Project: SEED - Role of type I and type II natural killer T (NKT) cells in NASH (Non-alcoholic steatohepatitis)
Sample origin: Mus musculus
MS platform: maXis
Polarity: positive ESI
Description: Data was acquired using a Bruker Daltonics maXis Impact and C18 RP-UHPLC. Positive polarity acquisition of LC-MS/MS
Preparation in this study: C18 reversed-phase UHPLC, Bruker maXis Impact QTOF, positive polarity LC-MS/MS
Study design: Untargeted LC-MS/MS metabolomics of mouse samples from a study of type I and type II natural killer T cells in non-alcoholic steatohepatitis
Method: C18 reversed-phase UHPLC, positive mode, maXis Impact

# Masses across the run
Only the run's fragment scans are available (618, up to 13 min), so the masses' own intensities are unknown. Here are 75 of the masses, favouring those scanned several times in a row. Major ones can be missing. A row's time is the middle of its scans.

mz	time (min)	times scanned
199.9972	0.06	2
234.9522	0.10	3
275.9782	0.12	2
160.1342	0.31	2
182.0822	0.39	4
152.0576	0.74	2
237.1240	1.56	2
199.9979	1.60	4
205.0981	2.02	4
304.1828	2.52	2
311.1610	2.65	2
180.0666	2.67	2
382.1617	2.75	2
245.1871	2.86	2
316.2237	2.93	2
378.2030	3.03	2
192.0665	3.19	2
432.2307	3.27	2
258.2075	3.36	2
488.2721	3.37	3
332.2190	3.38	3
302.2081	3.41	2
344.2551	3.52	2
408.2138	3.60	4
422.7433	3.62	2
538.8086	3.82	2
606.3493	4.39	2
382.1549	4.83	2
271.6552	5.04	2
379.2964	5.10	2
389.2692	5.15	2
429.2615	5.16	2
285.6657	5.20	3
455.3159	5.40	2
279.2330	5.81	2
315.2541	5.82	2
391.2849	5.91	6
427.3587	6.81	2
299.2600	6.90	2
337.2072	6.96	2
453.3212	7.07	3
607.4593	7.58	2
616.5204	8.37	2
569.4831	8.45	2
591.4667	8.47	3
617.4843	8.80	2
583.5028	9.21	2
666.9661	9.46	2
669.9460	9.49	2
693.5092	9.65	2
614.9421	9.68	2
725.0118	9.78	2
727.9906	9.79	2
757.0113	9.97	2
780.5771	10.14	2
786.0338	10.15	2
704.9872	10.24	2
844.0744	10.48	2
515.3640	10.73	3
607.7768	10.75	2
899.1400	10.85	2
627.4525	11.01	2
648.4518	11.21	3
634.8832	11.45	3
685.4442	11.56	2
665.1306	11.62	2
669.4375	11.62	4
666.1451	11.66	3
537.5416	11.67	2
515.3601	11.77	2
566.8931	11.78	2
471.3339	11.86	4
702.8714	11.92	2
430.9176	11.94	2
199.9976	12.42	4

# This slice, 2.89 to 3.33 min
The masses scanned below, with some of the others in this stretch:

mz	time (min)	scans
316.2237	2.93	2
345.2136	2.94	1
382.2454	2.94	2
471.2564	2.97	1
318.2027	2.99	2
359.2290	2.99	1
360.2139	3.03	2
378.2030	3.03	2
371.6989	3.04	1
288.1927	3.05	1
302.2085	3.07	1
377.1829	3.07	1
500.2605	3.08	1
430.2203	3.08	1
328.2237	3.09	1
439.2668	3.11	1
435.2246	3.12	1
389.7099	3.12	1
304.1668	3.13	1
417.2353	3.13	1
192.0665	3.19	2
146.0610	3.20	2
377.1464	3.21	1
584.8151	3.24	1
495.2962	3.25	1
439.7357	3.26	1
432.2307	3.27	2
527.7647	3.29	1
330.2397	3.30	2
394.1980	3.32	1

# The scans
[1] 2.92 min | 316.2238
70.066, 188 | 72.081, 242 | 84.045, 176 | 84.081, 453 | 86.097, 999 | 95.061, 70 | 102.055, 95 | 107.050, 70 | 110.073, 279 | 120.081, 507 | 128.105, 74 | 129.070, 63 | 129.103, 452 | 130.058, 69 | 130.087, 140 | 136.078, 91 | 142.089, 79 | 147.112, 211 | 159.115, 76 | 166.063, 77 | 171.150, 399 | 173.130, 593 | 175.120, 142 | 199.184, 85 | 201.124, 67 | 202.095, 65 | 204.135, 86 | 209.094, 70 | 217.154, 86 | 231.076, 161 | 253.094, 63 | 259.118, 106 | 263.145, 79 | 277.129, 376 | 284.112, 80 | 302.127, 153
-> Likely formula C15H29N3O4 ([M+H]+, ion C15H30N3O4+).
Peaks:
70.066 C4H8N+
72.081 C4H10N+
84.045 C4H6NO+
84.081 C5H10N+
86.097 C5H12N+
95.061 C5H7N2+
102.055 C4H8NO2+
107.050 C7H7O+
120.081 C8H10N+
129.070 C10H9+
129.103 C6H13N2O+
130.087 C6H12NO2+
166.063 C7H8N3O2+
171.150 C9H19N2O+
173.130 C8H17N2O2+
201.124 C9H17N2O3+
204.135 C8H18N3O3+

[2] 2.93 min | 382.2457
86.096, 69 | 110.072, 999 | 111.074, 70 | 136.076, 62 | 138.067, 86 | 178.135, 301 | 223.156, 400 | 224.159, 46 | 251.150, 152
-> Likely formula C18H31N5O4 ([M+H]+, ion C18H32N5O4+). Class: Polypeptides.
Structure candidates for C18H31N5O4 [M+H]+, most likely first:
CC(C)CC(NC(=O)C(CC(C)C)NC(=O)C(N)Cc1cnc[nH]1)C(=O)O (0.16)
CCC(C)C(NC(=O)C(CC(C)C)NC(=O)C(N)Cc1cnc[nH]1)C(=O)O (0.08)
CCC(C)C(NC(=O)C(NC(=O)C(N)Cc1cnc[nH]1)C(C)CC)C(=O)O (0.08)
CCC(C)C(NC(=O)C(N)Cc1cnc[nH]1)C(=O)NC(CC(C)C)C(=O)O (0.06)
not listed (0.62)
Peaks:
86.096 C5H12N+
110.072 C5H8N3+
136.076 C8H10NO+
138.067 C6H8N3O+
178.135 C10H16N3+
223.156 C11H19N4O+
251.150 C12H19N4O2+

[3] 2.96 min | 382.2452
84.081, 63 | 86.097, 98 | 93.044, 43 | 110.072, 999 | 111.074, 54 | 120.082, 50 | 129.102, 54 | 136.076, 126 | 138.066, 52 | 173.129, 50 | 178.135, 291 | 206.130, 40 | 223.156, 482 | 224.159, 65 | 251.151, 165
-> [M+H]+ of C18H31N5O4; a weak lead is CCC(C)C(NC(=O)C(Cc1cnc[nH]1)NC(=O)C(N)CC(C)C)C(=O)O or something close to it.
Peaks:
84.081 C5H10N+
86.097 C5H12N+
93.044 C5H5N2+
110.072 C5H8N3+
120.082 C8H10N+
129.102 C6H13N2O+
136.076 C8H10NO+
138.066 C6H8N3O+
173.129 C8H17N2O2+
178.135 C10H16N3+
206.130 C11H16N3O+
223.156 C11H19N4O+
251.151 C12H19N4O2+

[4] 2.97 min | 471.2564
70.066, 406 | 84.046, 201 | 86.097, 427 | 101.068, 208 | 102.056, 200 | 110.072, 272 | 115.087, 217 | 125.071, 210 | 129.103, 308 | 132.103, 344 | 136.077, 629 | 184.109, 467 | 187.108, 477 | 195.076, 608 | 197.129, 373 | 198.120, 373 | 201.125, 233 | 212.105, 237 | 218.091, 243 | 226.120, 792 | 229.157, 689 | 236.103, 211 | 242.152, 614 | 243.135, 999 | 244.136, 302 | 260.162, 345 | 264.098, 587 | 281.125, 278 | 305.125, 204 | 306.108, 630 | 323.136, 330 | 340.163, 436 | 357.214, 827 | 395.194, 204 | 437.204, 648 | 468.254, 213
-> Likely formula C20H34N6O7 ([M+H]+, ion C20H35N6O7+).
Structure candidates for C20H34N6O7 [M+H]+, most likely first:
CC(C)CC(NC(=O)C(CCC(N)=O)NC(=O)C1CCCN1C(=O)C(N)CC(N)=O)C(=O)O (in silico) (0.12)
CCC(C)C(NC(=O)C(CCC(N)=O)NC(=O)C1CCCN1C(=O)C(N)CC(N)=O)C(=O)O (in silico) (0.07)
not listed (0.81)
Peaks:
70.066 C4H8N+
84.046 C4H6NO+
86.097 C5H12N+
102.056 C4H8NO2+
110.072 C5H8N3+
115.087 C5H11N2O+
125.071 C6H9N2O+
129.103 C6H13N2O+
132.103 C6H14NO2+
136.077 C8H10NO+
184.109 C8H14N3O2+
187.108 C8H15N2O3+
197.129 C10H17N2O2+
201.125 C9H17N2O3+
226.120 C10H16N3O3+
229.157 C11H21N2O3+
236.103 C11H14N3O3+
242.152 C11H20N3O3+
243.135 C11H19N2O4+
260.162 C11H22N3O4+
264.098 C12H14N3O4+
281.125 C12H17N4O4+
305.125 C16H19NO5+•
323.136 C14H19N4O5+
340.163 C14H22N5O5+
357.214 C16H29N4O5+
395.194 C18H27N4O6+ loss of C2H8N2O

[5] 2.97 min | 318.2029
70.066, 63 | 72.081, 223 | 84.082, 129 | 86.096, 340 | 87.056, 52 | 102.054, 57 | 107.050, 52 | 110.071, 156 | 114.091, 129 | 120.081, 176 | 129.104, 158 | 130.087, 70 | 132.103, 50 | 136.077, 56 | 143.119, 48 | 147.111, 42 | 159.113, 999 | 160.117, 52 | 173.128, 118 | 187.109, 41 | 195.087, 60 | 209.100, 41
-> Likely formula C14H27N3O5 ([M+H]+, ion C14H28N3O5+). Class: Carboxylic acids and derivatives.
Structure candidates for C14H27N3O5 [M+H]+, most likely first:
Ser-Val-Ile, CCC(C)C(NC(=O)C(NC(=O)C(N)CO)C(C)C)C(=O)O (0.20)
Ser-Val-Leu, CC(C)CC(NC(=O)C(NC(=O)C(N)CO)C(C)C)C(=O)O (0.15)
Ser-Leu-Val, CC(C)CC(NC(=O)C(N)CO)C(=O)NC(C(=O)O)C(C)C (0.07)
not listed (0.58)
Peaks:
70.066 C4H8N+
72.081 C4H10N+
84.082 C5H10N+
86.096 C5H12N+
87.056 C3H7N2O+
107.050 C7H7O+
110.071 C5H8N3+
114.091 C6H12NO+
120.081 C8H10N+
129.104 C6H13N2O+
130.087 C6H12NO2+
132.103 C6H14NO2+
136.077 C8H10NO+
143.119 C7H15N2O+
159.113 C7H15N2O2+
187.109 C8H15N2O3+

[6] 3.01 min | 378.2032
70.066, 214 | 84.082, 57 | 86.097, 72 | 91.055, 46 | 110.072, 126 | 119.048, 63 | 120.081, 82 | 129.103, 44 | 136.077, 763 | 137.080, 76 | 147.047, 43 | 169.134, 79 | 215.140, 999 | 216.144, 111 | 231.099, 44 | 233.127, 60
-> Likely Tyr-Pro-Val, CC(C)C(NC(=O)C1CCCN1C(=O)C(N)Cc1ccc(O)cc1)C(=O)O or a close isomer (C19H27N3O5, [M+H]+). Class: Carboxylic acids and derivatives.
Peaks:
70.066 C4H8N+
84.082 C5H10N+
86.097 C5H12N+
91.055 C7H7+
110.072 C5H8N3+
120.081 C8H10N+
129.103 C6H13N2O+
136.077 C8H10NO+
169.134 C9H17N2O+
215.140 C10H19N2O3+
231.099 C9H15N2O5+

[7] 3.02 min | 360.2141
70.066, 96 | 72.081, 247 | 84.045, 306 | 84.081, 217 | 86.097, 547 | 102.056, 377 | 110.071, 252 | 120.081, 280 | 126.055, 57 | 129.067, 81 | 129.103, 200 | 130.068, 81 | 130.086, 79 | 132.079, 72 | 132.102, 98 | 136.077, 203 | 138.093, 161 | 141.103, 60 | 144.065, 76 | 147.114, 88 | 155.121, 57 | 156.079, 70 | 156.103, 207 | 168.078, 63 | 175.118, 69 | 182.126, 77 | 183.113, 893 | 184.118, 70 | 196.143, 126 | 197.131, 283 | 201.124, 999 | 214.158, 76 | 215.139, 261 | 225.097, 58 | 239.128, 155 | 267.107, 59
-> [M+H]+ of C16H29N3O6; a weak lead is Glu-Val-Leu, CC(C)CC(NC(=O)C(NC(=O)C(N)CCC(=O)O)C(C)C)C(=O)O or something close to it.
Structure candidates for C16H29N3O6 [M+H]+, most likely first:
Glu-Val-Leu, CC(C)CC(NC(=O)C(NC(=O)C(N)CCC(=O)O)C(C)C)C(=O)O (0.11)
Glu-Leu-Val, CC(C)CC(NC(=O)C(N)CCC(=O)O)C(=O)NC(C(=O)O)C(C)C (0.09)
Glu-Val-Ile, CCC(C)C(NC(=O)C(NC(=O)C(N)CCC(=O)O)C(C)C)C(=O)O (0.04)
Glu-Ile-Val, CCC(C)C(NC(=O)C(N)CCC(=O)O)C(=O)NC(C(=O)O)C(C)C (0.04)
not listed (0.72)
Peaks:
70.066 C4H8N+
72.081 C4H10N+
84.045 C4H6NO+
84.081 C5H10N+
86.097 C5H12N+
102.056 C4H8NO2+
110.071 C5H8N3+
120.081 C8H10N+
126.055 C6H8NO2+
129.067 C5H9N2O2+
129.103 C6H13N2O+
130.086 C6H12NO2+
132.102 C6H14NO2+
138.093 C8H12NO+
141.103 C7H13N2O+
144.065 C6H10NO3+
147.114 C6H15N2O2+
156.103 C8H14NO2+
168.078 C7H10N3O2+
183.113 C9H15N2O2+
197.131 C10H17N2O2+
201.124 C9H17N2O3+
215.139 C10H19N2O3+

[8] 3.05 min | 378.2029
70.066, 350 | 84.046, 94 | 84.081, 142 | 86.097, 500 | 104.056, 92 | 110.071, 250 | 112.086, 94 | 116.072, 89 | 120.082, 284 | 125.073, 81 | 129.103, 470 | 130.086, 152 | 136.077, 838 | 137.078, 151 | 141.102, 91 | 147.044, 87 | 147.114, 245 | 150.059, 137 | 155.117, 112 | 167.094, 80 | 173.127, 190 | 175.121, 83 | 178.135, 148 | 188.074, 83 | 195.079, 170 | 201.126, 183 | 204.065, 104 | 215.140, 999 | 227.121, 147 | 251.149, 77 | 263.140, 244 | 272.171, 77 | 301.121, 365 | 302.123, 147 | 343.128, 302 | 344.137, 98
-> [M+H]+ of C19H27N3O5; a weak lead is Tyr-Pro-Val, CC(C)C(NC(=O)C1CCCN1C(=O)C(N)Cc1ccc(O)cc1)C(=O)O or something close to it.
Peaks:
70.066 C4H8N+
84.046 C4H6NO+
84.081 C5H10N+
86.097 C5H12N+
110.071 C5H8N3+
116.072 C5H10NO2+
120.082 C8H10N+
129.103 C6H13N2O+
130.086 C6H12NO2+
136.077 C8H10NO+
141.102 C7H13N2O+
147.044 C9H7O2+
147.114 C6H15N2O2+
178.135 C10H16N3+
195.079 C9H11N2O3+
201.126 C12H15N3+•
204.065 C11H10NO3+
215.140 C10H19N2O3+
263.140 C14H19N2O3+
301.121 C16H17N2O4+

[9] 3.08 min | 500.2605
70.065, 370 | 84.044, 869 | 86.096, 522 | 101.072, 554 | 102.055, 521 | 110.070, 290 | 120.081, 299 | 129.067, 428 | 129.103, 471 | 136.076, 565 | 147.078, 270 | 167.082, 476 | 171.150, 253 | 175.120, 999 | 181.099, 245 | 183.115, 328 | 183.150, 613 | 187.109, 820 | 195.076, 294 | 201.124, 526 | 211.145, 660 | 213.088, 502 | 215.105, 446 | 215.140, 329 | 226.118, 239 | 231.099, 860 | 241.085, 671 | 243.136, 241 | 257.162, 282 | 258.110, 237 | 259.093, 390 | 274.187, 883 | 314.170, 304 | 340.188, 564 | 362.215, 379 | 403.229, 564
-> By mass alone: 129.103 C6H13N2O+, 120.081 C8H10N+, 102.055 C4H8NO2+, 101.072 C4H9N2O+, 86.096 C5H12N+, 84.044 C4H6NO+, 70.065 C4H8N+. Often a marker: 120.081 (phenylalanine immonium), 86.096 (leucine or isoleucine immonium), 84.044 (glutamate or glutamine fragment); isomers are possible.

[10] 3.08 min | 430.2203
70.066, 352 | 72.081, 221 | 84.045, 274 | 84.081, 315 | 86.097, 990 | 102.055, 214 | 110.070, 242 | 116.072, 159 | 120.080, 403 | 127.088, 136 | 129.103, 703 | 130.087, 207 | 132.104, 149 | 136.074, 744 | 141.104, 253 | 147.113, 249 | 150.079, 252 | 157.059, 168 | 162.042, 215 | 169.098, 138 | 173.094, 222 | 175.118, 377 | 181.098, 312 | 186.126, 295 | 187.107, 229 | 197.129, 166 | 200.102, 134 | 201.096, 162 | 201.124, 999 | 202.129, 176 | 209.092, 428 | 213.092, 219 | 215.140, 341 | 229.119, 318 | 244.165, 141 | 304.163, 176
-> By mass alone: 147.113 C6H15N2O2+, 130.087 C6H12NO2+, 127.088 C6H11N2O+, 116.072 C5H10NO2+, 102.055 C4H8NO2+, 86.097 C5H12N+, 84.081 C5H10N+, 84.045 C4H6NO+, 72.081 C4H10N+, 70.066 C4H8N+. Often a marker: 86.097 (leucine or isoleucine immonium), 84.081 (lysine or pipecolate immonium), 84.045 (glutamate or glutamine fragment); isomers are possible.

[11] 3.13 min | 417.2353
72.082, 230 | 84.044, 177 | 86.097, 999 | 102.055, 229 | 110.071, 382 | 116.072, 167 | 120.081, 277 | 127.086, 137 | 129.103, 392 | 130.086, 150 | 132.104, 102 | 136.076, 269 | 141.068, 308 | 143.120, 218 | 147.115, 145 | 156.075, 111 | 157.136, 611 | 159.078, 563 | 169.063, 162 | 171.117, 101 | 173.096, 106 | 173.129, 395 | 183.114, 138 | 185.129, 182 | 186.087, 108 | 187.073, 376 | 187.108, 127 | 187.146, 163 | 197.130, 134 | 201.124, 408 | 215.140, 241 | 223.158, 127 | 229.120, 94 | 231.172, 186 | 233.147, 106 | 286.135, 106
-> By mass alone: 120.081 C8H10N+, 110.071 C5H8N3+, 102.055 C4H8NO2+, 86.097 C5H12N+, 84.044 C4H6NO+, 72.082 C4H10N+. Often a marker: 120.081 (phenylalanine immonium), 110.071 (histidine immonium), 86.097 (leucine or isoleucine immonium); isomers are possible.

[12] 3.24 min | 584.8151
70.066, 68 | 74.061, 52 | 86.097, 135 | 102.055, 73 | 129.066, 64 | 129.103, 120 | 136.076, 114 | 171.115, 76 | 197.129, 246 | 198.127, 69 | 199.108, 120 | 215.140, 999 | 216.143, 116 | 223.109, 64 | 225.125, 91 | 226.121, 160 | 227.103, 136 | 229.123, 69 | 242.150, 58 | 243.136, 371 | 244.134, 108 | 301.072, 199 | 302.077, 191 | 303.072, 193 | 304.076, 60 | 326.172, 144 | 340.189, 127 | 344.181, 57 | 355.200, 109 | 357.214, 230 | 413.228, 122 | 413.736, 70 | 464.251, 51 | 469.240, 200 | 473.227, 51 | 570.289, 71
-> By mass alone: 129.066 C5H9N2O2+, 102.055 C4H8NO2+, 86.097 C5H12N+, 74.061 C3H8NO+, 70.066 C4H8N+.

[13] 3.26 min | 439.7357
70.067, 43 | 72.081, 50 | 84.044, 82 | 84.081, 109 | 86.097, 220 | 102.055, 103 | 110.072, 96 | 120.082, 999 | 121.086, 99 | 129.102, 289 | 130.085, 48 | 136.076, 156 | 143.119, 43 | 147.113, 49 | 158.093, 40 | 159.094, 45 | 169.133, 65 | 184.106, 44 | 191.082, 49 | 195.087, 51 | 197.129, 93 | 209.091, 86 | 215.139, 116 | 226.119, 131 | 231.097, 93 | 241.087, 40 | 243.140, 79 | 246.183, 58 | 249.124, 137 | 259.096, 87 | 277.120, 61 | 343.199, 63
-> By mass alone: 120.082 C8H10N+, 102.055 C4H8NO2+, 86.097 C5H12N+, 84.081 C5H10N+, 84.044 C4H6NO+. Often a marker: 120.082 (phenylalanine immonium), 86.097 (leucine or isoleucine immonium); isomers are possible.

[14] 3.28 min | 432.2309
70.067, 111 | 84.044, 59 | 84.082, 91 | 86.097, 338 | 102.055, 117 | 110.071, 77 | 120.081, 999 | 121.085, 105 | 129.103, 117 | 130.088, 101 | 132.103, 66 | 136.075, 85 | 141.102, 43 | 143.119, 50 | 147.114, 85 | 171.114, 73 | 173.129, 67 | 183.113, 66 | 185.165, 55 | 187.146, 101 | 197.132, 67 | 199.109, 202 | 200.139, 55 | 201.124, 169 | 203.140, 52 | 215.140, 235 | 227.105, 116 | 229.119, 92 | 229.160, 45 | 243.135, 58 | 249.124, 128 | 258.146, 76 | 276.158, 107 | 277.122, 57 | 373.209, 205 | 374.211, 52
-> By mass alone: 143.119 C7H15N2O+, 132.103 C6H14NO2+, 130.088 C6H12NO2+, 120.081 C8H10N+, 110.071 C5H8N3+, 102.055 C4H8NO2+, 86.097 C5H12N+, 84.082 C5H10N+, 84.044 C4H6NO+, 70.067 C4H8N+. Often a marker: 120.081 (phenylalanine immonium), 86.097 (leucine or isoleucine immonium); isomers are possible.

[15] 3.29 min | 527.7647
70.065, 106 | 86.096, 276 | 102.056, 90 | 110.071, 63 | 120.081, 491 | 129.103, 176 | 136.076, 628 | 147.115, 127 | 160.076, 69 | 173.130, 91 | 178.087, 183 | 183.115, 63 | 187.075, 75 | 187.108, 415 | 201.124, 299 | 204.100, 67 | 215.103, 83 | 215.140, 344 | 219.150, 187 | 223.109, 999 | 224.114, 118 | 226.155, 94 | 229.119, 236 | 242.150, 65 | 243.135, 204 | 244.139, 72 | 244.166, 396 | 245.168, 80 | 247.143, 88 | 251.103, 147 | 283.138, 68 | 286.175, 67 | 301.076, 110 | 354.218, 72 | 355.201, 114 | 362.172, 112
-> By mass alone: 120.081 C8H10N+, 102.056 C4H8NO2+, 86.096 C5H12N+, 70.065 C4H8N+. Often a marker: 120.081 (phenylalanine immonium), 86.096 (leucine or isoleucine immonium); isomers are possible.

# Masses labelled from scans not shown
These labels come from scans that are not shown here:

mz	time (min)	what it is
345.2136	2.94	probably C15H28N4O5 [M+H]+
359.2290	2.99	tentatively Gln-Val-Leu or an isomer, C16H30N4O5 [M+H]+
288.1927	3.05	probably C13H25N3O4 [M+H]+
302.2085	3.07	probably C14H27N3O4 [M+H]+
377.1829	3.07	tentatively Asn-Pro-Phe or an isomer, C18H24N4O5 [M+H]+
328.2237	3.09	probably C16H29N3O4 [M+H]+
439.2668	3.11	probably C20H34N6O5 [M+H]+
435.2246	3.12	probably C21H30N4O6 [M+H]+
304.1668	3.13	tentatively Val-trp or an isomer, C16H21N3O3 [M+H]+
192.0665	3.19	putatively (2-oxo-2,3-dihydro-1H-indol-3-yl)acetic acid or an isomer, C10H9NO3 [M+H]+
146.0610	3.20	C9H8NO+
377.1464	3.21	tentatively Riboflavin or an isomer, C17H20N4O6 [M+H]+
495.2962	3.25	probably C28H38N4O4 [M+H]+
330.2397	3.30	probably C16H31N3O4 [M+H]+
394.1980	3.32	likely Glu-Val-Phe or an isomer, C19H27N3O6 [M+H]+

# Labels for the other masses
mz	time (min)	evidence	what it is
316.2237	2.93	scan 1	probably C15H29N3O4 [M+H]+
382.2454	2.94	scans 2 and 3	tentatively CCC(C)C(NC(=O)C(Cc1cnc[nH]1)NC(=O)C(N)CC(C)C)C(=O)O or an isomer, C18H31N5O4 [M+H]+
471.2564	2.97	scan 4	probably C20H34N6O7 [M+H]+
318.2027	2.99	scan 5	probably C14H27N3O5 [M+H]+
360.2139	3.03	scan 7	tentatively Glu-Val-Leu or an isomer, C16H29N3O6 [M+H]+
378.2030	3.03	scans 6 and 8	likely Tyr-Pro-Val or an isomer, C19H27N3O5 [M+H]+
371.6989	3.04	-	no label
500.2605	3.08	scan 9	no label
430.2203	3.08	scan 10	no label
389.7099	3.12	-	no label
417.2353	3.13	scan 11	no label
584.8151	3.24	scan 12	no label
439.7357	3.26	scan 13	no label
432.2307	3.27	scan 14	no label
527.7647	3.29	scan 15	no label